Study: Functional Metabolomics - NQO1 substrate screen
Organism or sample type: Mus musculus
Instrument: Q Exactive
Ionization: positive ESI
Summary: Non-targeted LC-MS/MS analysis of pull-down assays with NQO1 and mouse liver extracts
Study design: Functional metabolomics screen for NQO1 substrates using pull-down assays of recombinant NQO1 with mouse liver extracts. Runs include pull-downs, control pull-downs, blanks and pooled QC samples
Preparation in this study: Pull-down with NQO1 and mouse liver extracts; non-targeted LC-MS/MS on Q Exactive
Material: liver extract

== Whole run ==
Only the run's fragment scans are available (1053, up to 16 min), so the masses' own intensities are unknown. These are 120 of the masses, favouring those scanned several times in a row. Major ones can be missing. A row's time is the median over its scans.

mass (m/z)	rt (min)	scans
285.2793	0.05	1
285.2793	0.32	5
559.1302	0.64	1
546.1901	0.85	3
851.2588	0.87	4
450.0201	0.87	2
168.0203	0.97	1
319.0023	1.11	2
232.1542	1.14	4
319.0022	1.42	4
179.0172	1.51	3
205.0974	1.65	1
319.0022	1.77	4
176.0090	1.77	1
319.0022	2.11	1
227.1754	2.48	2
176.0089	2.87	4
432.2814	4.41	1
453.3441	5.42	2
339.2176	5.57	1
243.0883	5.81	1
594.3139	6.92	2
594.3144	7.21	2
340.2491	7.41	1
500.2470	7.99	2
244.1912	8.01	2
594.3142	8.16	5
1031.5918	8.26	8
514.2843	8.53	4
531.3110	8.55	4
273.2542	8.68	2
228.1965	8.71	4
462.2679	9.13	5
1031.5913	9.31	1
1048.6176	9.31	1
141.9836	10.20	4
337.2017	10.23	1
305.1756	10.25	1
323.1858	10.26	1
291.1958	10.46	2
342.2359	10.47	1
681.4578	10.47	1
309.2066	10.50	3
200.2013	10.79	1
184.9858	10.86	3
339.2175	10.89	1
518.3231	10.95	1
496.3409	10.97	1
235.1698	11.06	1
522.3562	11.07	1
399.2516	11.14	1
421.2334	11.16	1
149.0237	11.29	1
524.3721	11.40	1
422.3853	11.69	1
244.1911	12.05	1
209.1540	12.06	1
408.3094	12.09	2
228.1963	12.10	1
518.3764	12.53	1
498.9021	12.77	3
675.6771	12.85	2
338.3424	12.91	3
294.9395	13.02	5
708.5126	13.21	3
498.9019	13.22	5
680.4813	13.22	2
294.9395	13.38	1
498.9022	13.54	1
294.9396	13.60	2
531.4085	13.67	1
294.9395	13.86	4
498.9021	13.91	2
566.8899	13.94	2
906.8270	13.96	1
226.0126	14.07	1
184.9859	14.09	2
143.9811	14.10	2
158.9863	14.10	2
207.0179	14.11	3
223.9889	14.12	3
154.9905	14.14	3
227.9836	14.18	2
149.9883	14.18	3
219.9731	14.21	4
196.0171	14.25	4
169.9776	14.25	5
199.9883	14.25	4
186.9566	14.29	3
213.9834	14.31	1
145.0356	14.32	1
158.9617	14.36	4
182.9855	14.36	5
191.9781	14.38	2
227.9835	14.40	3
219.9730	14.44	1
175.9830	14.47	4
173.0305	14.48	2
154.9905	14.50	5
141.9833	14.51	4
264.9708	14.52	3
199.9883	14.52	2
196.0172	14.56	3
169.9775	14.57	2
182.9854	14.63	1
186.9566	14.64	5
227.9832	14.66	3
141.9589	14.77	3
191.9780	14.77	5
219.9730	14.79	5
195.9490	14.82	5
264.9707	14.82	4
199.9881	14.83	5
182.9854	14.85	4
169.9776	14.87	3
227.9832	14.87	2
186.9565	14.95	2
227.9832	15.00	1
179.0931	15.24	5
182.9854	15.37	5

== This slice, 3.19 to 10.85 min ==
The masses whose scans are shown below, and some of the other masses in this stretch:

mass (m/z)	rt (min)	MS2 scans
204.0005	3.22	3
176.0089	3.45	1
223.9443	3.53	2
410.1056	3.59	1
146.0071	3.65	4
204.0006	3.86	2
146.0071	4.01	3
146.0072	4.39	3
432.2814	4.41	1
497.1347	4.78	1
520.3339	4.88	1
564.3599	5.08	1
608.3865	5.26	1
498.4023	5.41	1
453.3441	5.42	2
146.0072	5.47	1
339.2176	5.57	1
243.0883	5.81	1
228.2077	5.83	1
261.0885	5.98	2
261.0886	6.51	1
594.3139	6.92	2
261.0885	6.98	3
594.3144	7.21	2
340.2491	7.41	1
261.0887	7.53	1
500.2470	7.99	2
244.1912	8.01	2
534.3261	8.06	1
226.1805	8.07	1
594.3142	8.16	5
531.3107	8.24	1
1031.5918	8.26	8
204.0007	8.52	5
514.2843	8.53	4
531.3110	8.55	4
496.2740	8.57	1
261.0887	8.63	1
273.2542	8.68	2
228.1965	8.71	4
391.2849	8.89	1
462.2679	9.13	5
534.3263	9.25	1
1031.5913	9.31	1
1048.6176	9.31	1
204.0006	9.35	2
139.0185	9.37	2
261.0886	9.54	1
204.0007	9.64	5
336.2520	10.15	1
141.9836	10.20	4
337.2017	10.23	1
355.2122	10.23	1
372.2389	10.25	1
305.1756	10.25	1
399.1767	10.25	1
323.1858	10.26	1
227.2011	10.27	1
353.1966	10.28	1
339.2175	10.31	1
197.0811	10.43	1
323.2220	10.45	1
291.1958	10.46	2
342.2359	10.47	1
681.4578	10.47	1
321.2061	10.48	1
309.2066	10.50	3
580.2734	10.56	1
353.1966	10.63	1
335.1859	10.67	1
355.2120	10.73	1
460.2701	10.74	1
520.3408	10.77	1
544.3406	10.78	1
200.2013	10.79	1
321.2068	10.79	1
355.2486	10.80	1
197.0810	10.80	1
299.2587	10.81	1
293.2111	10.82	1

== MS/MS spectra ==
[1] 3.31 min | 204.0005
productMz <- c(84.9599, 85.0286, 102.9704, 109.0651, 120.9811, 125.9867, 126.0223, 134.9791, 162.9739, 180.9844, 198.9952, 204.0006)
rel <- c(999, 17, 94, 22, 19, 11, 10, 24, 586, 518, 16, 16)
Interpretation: Likely inorganic or metal-containing ion.

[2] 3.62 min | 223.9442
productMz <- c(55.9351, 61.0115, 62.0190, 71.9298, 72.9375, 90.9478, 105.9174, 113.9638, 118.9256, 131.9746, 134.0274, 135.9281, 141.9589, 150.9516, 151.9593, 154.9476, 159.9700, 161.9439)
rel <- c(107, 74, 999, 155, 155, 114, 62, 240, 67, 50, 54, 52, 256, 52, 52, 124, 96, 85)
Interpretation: Likely inorganic or metal-containing ion.

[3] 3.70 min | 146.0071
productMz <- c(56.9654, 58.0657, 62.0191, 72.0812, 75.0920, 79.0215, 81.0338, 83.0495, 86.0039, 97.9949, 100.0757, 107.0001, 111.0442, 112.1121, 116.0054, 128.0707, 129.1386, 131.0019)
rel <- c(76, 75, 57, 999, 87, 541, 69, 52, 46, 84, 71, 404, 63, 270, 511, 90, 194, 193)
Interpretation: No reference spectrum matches. Formula: undetermined.

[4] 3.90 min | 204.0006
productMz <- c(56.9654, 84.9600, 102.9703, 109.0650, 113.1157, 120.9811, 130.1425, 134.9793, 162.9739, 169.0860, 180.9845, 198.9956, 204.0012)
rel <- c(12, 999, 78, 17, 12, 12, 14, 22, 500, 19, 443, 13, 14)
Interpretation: Likely inorganic or metal-containing ion.

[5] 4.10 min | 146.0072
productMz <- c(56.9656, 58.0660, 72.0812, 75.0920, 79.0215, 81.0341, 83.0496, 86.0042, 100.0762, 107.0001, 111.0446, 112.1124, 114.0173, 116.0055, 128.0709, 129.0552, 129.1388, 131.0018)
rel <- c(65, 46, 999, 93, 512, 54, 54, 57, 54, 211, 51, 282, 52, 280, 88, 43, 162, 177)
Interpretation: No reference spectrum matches. Formula: undetermined.

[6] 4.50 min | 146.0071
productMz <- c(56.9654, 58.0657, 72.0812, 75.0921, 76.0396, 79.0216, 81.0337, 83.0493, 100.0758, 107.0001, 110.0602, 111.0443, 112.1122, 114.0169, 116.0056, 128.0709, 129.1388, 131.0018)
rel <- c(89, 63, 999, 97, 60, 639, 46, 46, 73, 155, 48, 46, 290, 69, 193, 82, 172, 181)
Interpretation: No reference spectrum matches. Formula: undetermined.

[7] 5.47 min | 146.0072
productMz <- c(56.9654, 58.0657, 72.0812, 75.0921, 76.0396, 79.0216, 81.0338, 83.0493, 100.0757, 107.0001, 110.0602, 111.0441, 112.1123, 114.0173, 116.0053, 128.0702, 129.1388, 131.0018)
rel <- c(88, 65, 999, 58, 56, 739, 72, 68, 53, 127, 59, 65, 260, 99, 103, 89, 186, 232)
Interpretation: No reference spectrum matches. Formula: undetermined.

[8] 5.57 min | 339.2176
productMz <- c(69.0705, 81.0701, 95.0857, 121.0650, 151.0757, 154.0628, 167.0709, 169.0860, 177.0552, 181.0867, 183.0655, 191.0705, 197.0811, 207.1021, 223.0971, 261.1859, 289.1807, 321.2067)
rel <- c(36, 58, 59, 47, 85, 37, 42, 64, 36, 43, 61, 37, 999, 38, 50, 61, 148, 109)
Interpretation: [M+H]+ of C19H30O5; probably idebenone, COC1=C(OC)C(=O)C(CCCCCCCCCCO)=C(C)C1=O or a near isomer.
Ranked candidates for C19H30O5 [M+H]+:
  idebenone, COC1=C(OC)C(=O)C(CCCCCCCCCCO)=C(C)C1=O: 0.49
  COC1=CC(=O)C(=O)C(CCCCCCCCCCCO)=C1OC: 0.10
  COC1=CC(=O)C(OC)=C(CCCCCCCCCCCO)C1=O: 0.07
  not listed: 0.34
Assigned peaks:
  81.0701 = C6H9+
  95.0857 = C7H11+
  121.0650 = C8H9O+
  151.0757 = C9H11O2+
  167.0709 = C9H11O3+
  169.0860 = C9H13O3+
  181.0867 = C10H13O3+
  183.0655 = C9H11O4+
  197.0811 = C10H13O4+
  223.0971 = C12H15O4+
  261.1859 = C17H25O2+ loss of C2H6O3
  289.1807 = C18H25O3+
  321.2067 = C19H29O4+ loss of H2O

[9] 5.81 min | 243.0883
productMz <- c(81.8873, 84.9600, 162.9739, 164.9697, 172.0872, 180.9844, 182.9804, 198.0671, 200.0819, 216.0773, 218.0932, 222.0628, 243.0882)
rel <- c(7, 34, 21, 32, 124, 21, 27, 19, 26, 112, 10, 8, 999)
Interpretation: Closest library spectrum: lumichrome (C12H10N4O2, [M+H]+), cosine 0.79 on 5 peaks; too weak to name it. Formula candidates: C12H11N4O2+ 0.80. If right, neutral C12H10N4O2, [M+H]+. If C12H11N4O2+: assigned product ions: 216.0773 C11H10N3O2+, 200.0819 C11H10N3O+, 198.0671 C11H8N3O+, 172.0872 C10H10N3+. Neutral losses: HCN to 216.0773, HNCO to 200.0819, CH3NO to 198.0671.

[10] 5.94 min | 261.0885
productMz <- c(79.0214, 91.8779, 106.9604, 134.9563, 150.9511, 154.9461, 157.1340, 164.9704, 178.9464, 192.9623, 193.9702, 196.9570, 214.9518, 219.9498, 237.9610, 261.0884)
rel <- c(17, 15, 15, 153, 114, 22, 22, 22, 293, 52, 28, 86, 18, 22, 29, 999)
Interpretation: Likely inorganic or metal-containing ion.

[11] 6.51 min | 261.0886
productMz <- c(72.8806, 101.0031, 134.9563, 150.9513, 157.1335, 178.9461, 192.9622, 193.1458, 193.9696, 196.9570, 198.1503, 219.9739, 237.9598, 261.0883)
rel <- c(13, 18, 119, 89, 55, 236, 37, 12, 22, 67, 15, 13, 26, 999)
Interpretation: Likely inorganic or metal-containing ion.

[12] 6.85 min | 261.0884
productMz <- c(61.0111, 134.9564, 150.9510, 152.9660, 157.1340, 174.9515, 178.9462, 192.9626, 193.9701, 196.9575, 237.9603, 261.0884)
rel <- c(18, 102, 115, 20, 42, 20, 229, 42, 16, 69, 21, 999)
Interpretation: Likely inorganic or metal-containing ion.

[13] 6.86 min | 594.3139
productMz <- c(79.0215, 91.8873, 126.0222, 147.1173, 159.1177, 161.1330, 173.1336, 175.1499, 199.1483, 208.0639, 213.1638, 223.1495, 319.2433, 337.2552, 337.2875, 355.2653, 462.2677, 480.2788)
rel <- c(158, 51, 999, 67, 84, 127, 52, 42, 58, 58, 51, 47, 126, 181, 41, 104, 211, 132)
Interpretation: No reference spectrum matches. Formula: undetermined.

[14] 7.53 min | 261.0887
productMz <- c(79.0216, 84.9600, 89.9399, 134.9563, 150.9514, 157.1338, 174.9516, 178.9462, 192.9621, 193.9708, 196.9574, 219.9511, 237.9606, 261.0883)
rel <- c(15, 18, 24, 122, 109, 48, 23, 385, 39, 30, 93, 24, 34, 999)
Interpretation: Likely inorganic or metal-containing ion.

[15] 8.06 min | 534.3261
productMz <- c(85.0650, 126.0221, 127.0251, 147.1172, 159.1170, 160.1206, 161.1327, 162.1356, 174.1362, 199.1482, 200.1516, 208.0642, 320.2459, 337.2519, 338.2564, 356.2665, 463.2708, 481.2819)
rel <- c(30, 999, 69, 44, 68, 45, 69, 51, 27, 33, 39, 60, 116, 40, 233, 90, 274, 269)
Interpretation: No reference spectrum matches. Formula: undetermined.

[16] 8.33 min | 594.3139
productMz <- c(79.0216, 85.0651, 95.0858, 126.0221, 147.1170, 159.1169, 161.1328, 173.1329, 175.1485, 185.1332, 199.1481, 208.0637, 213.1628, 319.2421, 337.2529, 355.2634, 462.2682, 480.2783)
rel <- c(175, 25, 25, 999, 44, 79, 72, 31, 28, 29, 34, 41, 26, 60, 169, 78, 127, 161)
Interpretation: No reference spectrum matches. Formula: undetermined.

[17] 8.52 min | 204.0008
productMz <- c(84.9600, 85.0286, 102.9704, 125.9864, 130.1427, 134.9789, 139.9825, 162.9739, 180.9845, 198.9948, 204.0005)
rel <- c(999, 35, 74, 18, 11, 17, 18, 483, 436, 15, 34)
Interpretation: Likely inorganic or metal-containing ion.

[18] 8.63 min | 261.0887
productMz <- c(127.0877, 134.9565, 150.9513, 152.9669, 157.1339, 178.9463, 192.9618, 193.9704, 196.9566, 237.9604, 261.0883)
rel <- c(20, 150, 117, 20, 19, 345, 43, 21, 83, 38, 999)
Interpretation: Likely inorganic or metal-containing ion.

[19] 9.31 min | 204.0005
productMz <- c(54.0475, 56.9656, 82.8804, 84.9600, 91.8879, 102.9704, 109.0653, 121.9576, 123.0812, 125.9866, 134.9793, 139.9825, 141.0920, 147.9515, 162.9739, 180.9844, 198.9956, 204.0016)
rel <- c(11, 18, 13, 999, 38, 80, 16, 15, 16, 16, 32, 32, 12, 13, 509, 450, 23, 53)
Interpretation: Likely inorganic or metal-containing ion.

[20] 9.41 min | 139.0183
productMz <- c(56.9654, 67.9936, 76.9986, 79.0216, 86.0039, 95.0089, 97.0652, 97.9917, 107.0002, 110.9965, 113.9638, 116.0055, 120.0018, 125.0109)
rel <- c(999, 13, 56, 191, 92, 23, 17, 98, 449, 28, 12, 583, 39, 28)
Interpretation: Likely calcium adduct ion: CaC4H7N2O+. This scan alone may not settle the call.

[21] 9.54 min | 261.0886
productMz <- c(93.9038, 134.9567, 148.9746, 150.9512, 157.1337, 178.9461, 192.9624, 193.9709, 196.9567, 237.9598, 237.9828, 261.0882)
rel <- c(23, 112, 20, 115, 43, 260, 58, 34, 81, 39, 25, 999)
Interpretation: Likely inorganic or metal-containing ion.

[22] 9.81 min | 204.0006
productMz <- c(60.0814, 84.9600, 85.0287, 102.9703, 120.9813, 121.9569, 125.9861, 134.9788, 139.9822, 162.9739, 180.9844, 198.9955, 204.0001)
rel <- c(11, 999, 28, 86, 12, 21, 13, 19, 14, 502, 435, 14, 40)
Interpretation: Likely inorganic or metal-containing ion.

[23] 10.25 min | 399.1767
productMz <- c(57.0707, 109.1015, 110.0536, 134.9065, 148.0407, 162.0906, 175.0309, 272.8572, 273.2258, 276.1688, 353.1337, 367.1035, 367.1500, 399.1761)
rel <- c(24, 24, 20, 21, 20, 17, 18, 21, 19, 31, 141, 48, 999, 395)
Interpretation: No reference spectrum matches. Formula: undetermined. Neutral losses: CH4O to 367.1500, C2H6O to 353.1337.

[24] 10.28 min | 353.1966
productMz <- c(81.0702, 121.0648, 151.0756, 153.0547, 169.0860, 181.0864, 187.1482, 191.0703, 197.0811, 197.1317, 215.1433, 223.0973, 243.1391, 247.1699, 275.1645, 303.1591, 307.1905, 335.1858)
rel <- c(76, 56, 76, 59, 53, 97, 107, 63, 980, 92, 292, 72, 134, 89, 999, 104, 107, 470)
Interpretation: [M+H]+ of C19H28O6, probably COC1=C(OC)C(=O)C(CCCCCCCCCC(=O)O)=C(C)C1=O.
Ranked candidates for C19H28O6 [M+H]+:
  COC1=C(OC)C(=O)C(CCCCCCCCCC(=O)O)=C(C)C1=O: 0.77
  not listed: 0.23
Assigned peaks:
  81.0702 = C6H9+
  121.0648 = C8H9O+
  151.0756 = C9H11O2+
  153.0547 = C8H9O3+
  169.0860 = C9H13O3+
  181.0864 = C10H13O3+
  187.1482 = C14H19+
  191.0703 = C11H11O3+
  197.0811 = C10H13O4+ (piece *CC1=C(C)C(=O)C(OC)=C(OC)C1=O)
  215.1433 = C15H19O+
  223.0973 = C12H15O4+ (piece *CCCC1=C(C)C(=O)C(OC)=C(OC)C1=O)
  243.1391 = C16H19O2+
  247.1699 = C16H23O2+
  275.1645 = C17H23O3+ loss of C2H6O3
  303.1591 = C18H23O4+
  307.1905 = C18H27O4+ loss of CH2O2
  335.1858 = C19H27O5+ loss of H2O

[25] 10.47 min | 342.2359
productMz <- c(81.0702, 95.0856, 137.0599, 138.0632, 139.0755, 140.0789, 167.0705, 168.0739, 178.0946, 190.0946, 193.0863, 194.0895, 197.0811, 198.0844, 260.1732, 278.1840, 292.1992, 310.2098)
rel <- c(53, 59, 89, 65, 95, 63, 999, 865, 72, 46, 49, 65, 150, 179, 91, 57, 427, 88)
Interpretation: Best ion formula, uncertain: C19H33O5+. What was isolated is the M+1 isotope of that ion.

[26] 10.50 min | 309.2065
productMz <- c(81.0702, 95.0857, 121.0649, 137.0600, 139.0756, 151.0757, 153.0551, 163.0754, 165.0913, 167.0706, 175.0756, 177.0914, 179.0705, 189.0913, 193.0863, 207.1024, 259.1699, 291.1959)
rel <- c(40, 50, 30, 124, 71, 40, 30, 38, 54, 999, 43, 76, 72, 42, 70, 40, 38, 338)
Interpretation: Best ion formula, uncertain: C18H29O4+.
Assigned peaks:
  95.0857 = C7H11+
  137.0600 = C8H9O2+
  139.0756 = C8H11O2+
  165.0913 = C10H13O2+
  167.0706 = C9H11O3+
  177.0914 = C11H13O2+
  179.0705 = C10H11O3+
  193.0863 = C11H13O3+
  207.1024 = C12H15O3+
  291.1959 = C18H27O3+ loss of H2O

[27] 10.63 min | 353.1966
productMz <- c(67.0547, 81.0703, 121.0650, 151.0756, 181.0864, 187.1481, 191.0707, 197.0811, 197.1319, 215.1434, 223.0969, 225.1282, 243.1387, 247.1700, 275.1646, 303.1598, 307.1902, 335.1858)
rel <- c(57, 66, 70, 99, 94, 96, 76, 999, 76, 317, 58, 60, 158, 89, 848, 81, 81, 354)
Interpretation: [M+H]+ of C19H28O6, probably COC1=C(OC)C(=O)C(CCCCCCCCCC(=O)O)=C(C)C1=O.
Ranked candidates for C19H28O6 [M+H]+:
  COC1=C(OC)C(=O)C(CCCCCCCCCC(=O)O)=C(C)C1=O: 0.77
  not listed: 0.23
Assigned peaks:
  67.0547 = C5H7+
  81.0703 = C6H9+
  121.0650 = C8H9O+
  151.0756 = C9H11O2+
  181.0864 = C10H13O3+
  187.1481 = C14H19+
  191.0707 = C11H11O3+
  197.0811 = C10H13O4+ (piece *CC1=C(C)C(=O)C(OC)=C(OC)C1=O)
  215.1434 = C15H19O+
  223.0969 = C12H15O4+ (piece *CCCC1=C(C)C(=O)C(OC)=C(OC)C1=O)
  225.1282 = C16H17O+
  243.1387 = C16H19O2+
  247.1700 = C16H23O2+
  275.1646 = C17H23O3+ loss of C2H6O3
  303.1598 = C18H23O4+
  307.1902 = C18H27O4+ loss of CH2O2
  335.1858 = C19H27O5+ loss of H2O

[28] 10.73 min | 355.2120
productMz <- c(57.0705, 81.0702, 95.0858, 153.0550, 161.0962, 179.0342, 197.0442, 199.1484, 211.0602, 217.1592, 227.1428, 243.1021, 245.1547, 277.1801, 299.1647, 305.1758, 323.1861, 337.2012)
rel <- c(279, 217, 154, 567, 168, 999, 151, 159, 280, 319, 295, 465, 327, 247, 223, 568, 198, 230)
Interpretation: Ion C19H31O6+, likely [M+H]+ of C19H30O6; structure open.
Assigned peaks:
  57.0705 = C4H9+
  81.0702 = C6H9+
  95.0858 = C7H11+
  153.0550 = C8H9O3+
  161.0962 = C11H13O+
  179.0342 = C9H7O4+
  197.0442 = C9H9O5+
  211.0602 = C10H11O5+
  217.1592 = C15H21O+
  227.1428 = C16H19O+
  245.1547 = C16H21O2+
  277.1801 = C17H25O3+ loss of C2H6O3
  305.1758 = C18H25O4+
  323.1861 = C18H27O5+ loss of CH4O
  337.2012 = C19H29O5+ loss of H2O

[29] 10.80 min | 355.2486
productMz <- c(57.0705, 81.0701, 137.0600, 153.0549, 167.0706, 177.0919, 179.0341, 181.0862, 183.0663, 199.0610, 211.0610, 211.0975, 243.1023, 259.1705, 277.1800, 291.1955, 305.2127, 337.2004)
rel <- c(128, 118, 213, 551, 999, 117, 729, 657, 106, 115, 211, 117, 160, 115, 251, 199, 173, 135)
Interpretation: Ion C20H35O5+, likely [M+H]+ of C20H34O5; structure open.
Assigned peaks:
  57.0705 = C4H9+
  81.0701 = C6H9+
  137.0600 = C8H9O2+
  153.0549 = C8H9O3+
  167.0706 = C9H11O3+
  177.0919 = C11H13O2+
  181.0862 = C10H13O3+
  183.0663 = C9H11O4+
  199.0610 = C9H11O5+
  211.0975 = C11H15O4+
  259.1705 = C17H23O2+
  277.1800 = C17H25O3+
  291.1955 = C18H27O3+

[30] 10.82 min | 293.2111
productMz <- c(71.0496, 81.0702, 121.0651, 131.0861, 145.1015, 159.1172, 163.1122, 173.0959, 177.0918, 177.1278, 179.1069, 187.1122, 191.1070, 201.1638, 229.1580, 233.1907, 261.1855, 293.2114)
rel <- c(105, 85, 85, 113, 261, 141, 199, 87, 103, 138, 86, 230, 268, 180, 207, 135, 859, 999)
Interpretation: Best ion formula, uncertain: C18H29O3+.
Assigned peaks:
  71.0496 = C4H7O+
  81.0702 = C6H9+
  121.0651 = C8H9O+
  131.0861 = C10H11+
  145.1015 = C11H13+
  159.1172 = C12H15+
  163.1122 = C11H15O+
  177.0918 = C11H13O2+
  177.1278 = C12H17O+
  179.1069 = C11H15O2+
  191.1070 = C12H15O2+
  201.1638 = C15H21+ loss of C3H8O3
  233.1907 = C16H25O+ loss of C2H4O2
  261.1855 = C17H25O2+ loss of CH4O
  293.2114 = C18H29O3+ (precursor)

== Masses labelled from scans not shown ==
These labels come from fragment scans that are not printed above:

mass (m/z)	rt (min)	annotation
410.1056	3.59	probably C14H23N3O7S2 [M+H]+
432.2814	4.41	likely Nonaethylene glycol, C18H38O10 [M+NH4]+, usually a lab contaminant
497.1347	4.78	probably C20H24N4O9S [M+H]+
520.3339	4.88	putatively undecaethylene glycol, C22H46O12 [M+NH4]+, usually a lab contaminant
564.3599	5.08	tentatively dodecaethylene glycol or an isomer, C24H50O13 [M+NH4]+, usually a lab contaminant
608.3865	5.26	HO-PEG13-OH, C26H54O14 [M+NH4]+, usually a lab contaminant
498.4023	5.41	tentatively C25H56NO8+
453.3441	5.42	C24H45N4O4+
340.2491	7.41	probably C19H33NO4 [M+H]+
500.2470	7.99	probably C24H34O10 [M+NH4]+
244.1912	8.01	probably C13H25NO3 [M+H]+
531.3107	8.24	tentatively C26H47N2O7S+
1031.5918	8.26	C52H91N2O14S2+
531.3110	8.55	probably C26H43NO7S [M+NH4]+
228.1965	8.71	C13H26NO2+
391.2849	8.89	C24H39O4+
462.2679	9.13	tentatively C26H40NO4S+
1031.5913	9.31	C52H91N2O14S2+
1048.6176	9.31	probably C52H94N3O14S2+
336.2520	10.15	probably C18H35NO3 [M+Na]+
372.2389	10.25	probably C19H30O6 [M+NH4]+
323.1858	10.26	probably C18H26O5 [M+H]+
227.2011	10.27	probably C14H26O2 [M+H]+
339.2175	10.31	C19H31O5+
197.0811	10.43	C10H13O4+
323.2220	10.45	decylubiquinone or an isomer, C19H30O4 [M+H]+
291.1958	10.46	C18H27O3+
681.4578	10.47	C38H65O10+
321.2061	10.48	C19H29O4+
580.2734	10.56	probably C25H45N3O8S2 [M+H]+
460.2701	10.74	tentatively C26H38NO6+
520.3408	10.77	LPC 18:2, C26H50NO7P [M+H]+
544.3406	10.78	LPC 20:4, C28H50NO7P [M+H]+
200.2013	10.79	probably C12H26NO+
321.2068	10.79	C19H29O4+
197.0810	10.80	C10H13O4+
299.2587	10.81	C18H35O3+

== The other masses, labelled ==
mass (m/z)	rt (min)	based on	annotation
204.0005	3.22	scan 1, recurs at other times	probably an inorganic or metal-containing ion (perhaps background, or a peak's tail)
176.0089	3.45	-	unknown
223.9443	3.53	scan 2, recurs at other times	probably an inorganic or metal-containing ion (perhaps background, or a peak's tail)
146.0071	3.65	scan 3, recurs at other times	unknown (perhaps background, or a peak's tail)
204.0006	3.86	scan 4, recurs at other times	probably an inorganic or metal-containing ion (perhaps background, or a peak's tail)
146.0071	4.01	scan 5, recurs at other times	unknown (perhaps background, or a peak's tail)
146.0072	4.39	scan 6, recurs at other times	unknown (perhaps background, or a peak's tail)
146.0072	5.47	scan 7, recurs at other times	unknown (perhaps background, or a peak's tail)
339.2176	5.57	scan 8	likely idebenone or an isomer, C19H30O5 [M+H]+
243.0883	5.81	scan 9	unknown
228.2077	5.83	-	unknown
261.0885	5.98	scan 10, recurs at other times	probably an inorganic or metal-containing ion (perhaps background, or a peak's tail)
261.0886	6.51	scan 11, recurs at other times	probably an inorganic or metal-containing ion (perhaps background, or a peak's tail)
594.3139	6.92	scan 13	unknown
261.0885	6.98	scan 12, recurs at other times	probably an inorganic or metal-containing ion (perhaps background, or a peak's tail)
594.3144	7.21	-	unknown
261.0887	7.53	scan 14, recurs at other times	probably an inorganic or metal-containing ion (perhaps background, or a peak's tail)
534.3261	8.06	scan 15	unknown
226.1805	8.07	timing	probably [M+H-H2O]+ of the molecule that gives 244.1912 (C13H25NO3)
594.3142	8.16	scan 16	unknown
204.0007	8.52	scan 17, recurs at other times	probably an inorganic or metal-containing ion (perhaps background, or a peak's tail)
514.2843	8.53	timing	probably [M+H]+ of the molecule that gives 531.3110 (C26H43NO7S)
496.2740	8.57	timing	probably [M+H-H2O]+ of the molecule that gives 531.3110 (C26H43NO7S)
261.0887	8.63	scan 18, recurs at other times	probably an inorganic or metal-containing ion (perhaps background, or a peak's tail)
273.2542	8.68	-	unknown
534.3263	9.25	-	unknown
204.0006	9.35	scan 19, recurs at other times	probably an inorganic or metal-containing ion (perhaps background, or a peak's tail)
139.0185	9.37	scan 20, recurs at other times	probably a calcium adduct ion (perhaps background, or a peak's tail)
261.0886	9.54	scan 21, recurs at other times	probably an inorganic or metal-containing ion (perhaps background, or a peak's tail)
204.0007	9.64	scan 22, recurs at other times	probably an inorganic or metal-containing ion (perhaps background, or a peak's tail)
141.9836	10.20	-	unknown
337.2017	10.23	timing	probably [M+H-H2O]+ of the molecule that gives 372.2389 (C19H30O6)
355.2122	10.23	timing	probably [M+H]+ of the molecule that gives 372.2389 (C19H30O6)
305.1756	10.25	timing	probably [M+H-H2O]+ of the molecule that gives 323.1858 (C18H26O5)
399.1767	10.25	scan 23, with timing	probably [M+2Na-H]+ of the molecule that gives 372.2389 (C19H30O6)
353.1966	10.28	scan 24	likely COC1=C(OC)C(=O)C(CCCCCCCCCC(=O)O)=C(C)C1=O, C19H28O6 [M+H]+
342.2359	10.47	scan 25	perhaps an isotope peak of C19H33O5+
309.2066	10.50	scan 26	tentatively C18H29O4+
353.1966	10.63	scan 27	likely COC1=C(OC)C(=O)C(CCCCCCCCCC(=O)O)=C(C)C1=O, C19H28O6 [M+H]+
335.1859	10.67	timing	probably [M+H-H2O]+ of the molecule that gives 353.1966 (likely COC1=C(OC)C(=O)C(CCCCCCCCCC(=O)O)=C(C)C1=O)
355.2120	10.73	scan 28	probably C19H30O6 [M+H]+
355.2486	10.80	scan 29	probably C20H34O5 [M+H]+
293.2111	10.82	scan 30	tentatively C18H29O3+

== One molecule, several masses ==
- At 8.01 min, 2 masses probably come from one molecule, C13H25NO3: 244.1912 [M+H]+ and 226.1805 [M+H-H2O]+.
- At 8.55 min, 3 masses probably come from one molecule, C26H43NO7S: 531.3110 [M+NH4]+, 514.2843 [M+H]+ and 496.2740 [M+H-H2O]+.
- At 10.25 min, 4 masses probably come from one molecule, C19H30O6: 372.2389 [M+NH4]+, 355.2122 [M+H]+, 337.2017 [M+H-H2O]+ and 399.1767 [M+2Na-H]+.
- At 10.26 min, 2 masses probably come from one molecule, C18H26O5: 323.1858 [M+H]+ and 305.1756 [M+H-H2O]+.
- At 10.63 min, 2 masses probably come from one molecule, likely COC1=C(OC)C(=O)C(CCCCCCCCCC(=O)O)=C(C)C1=O (C19H28O6): 353.1966 [M+H]+ and 335.1859 [M+H-H2O]+.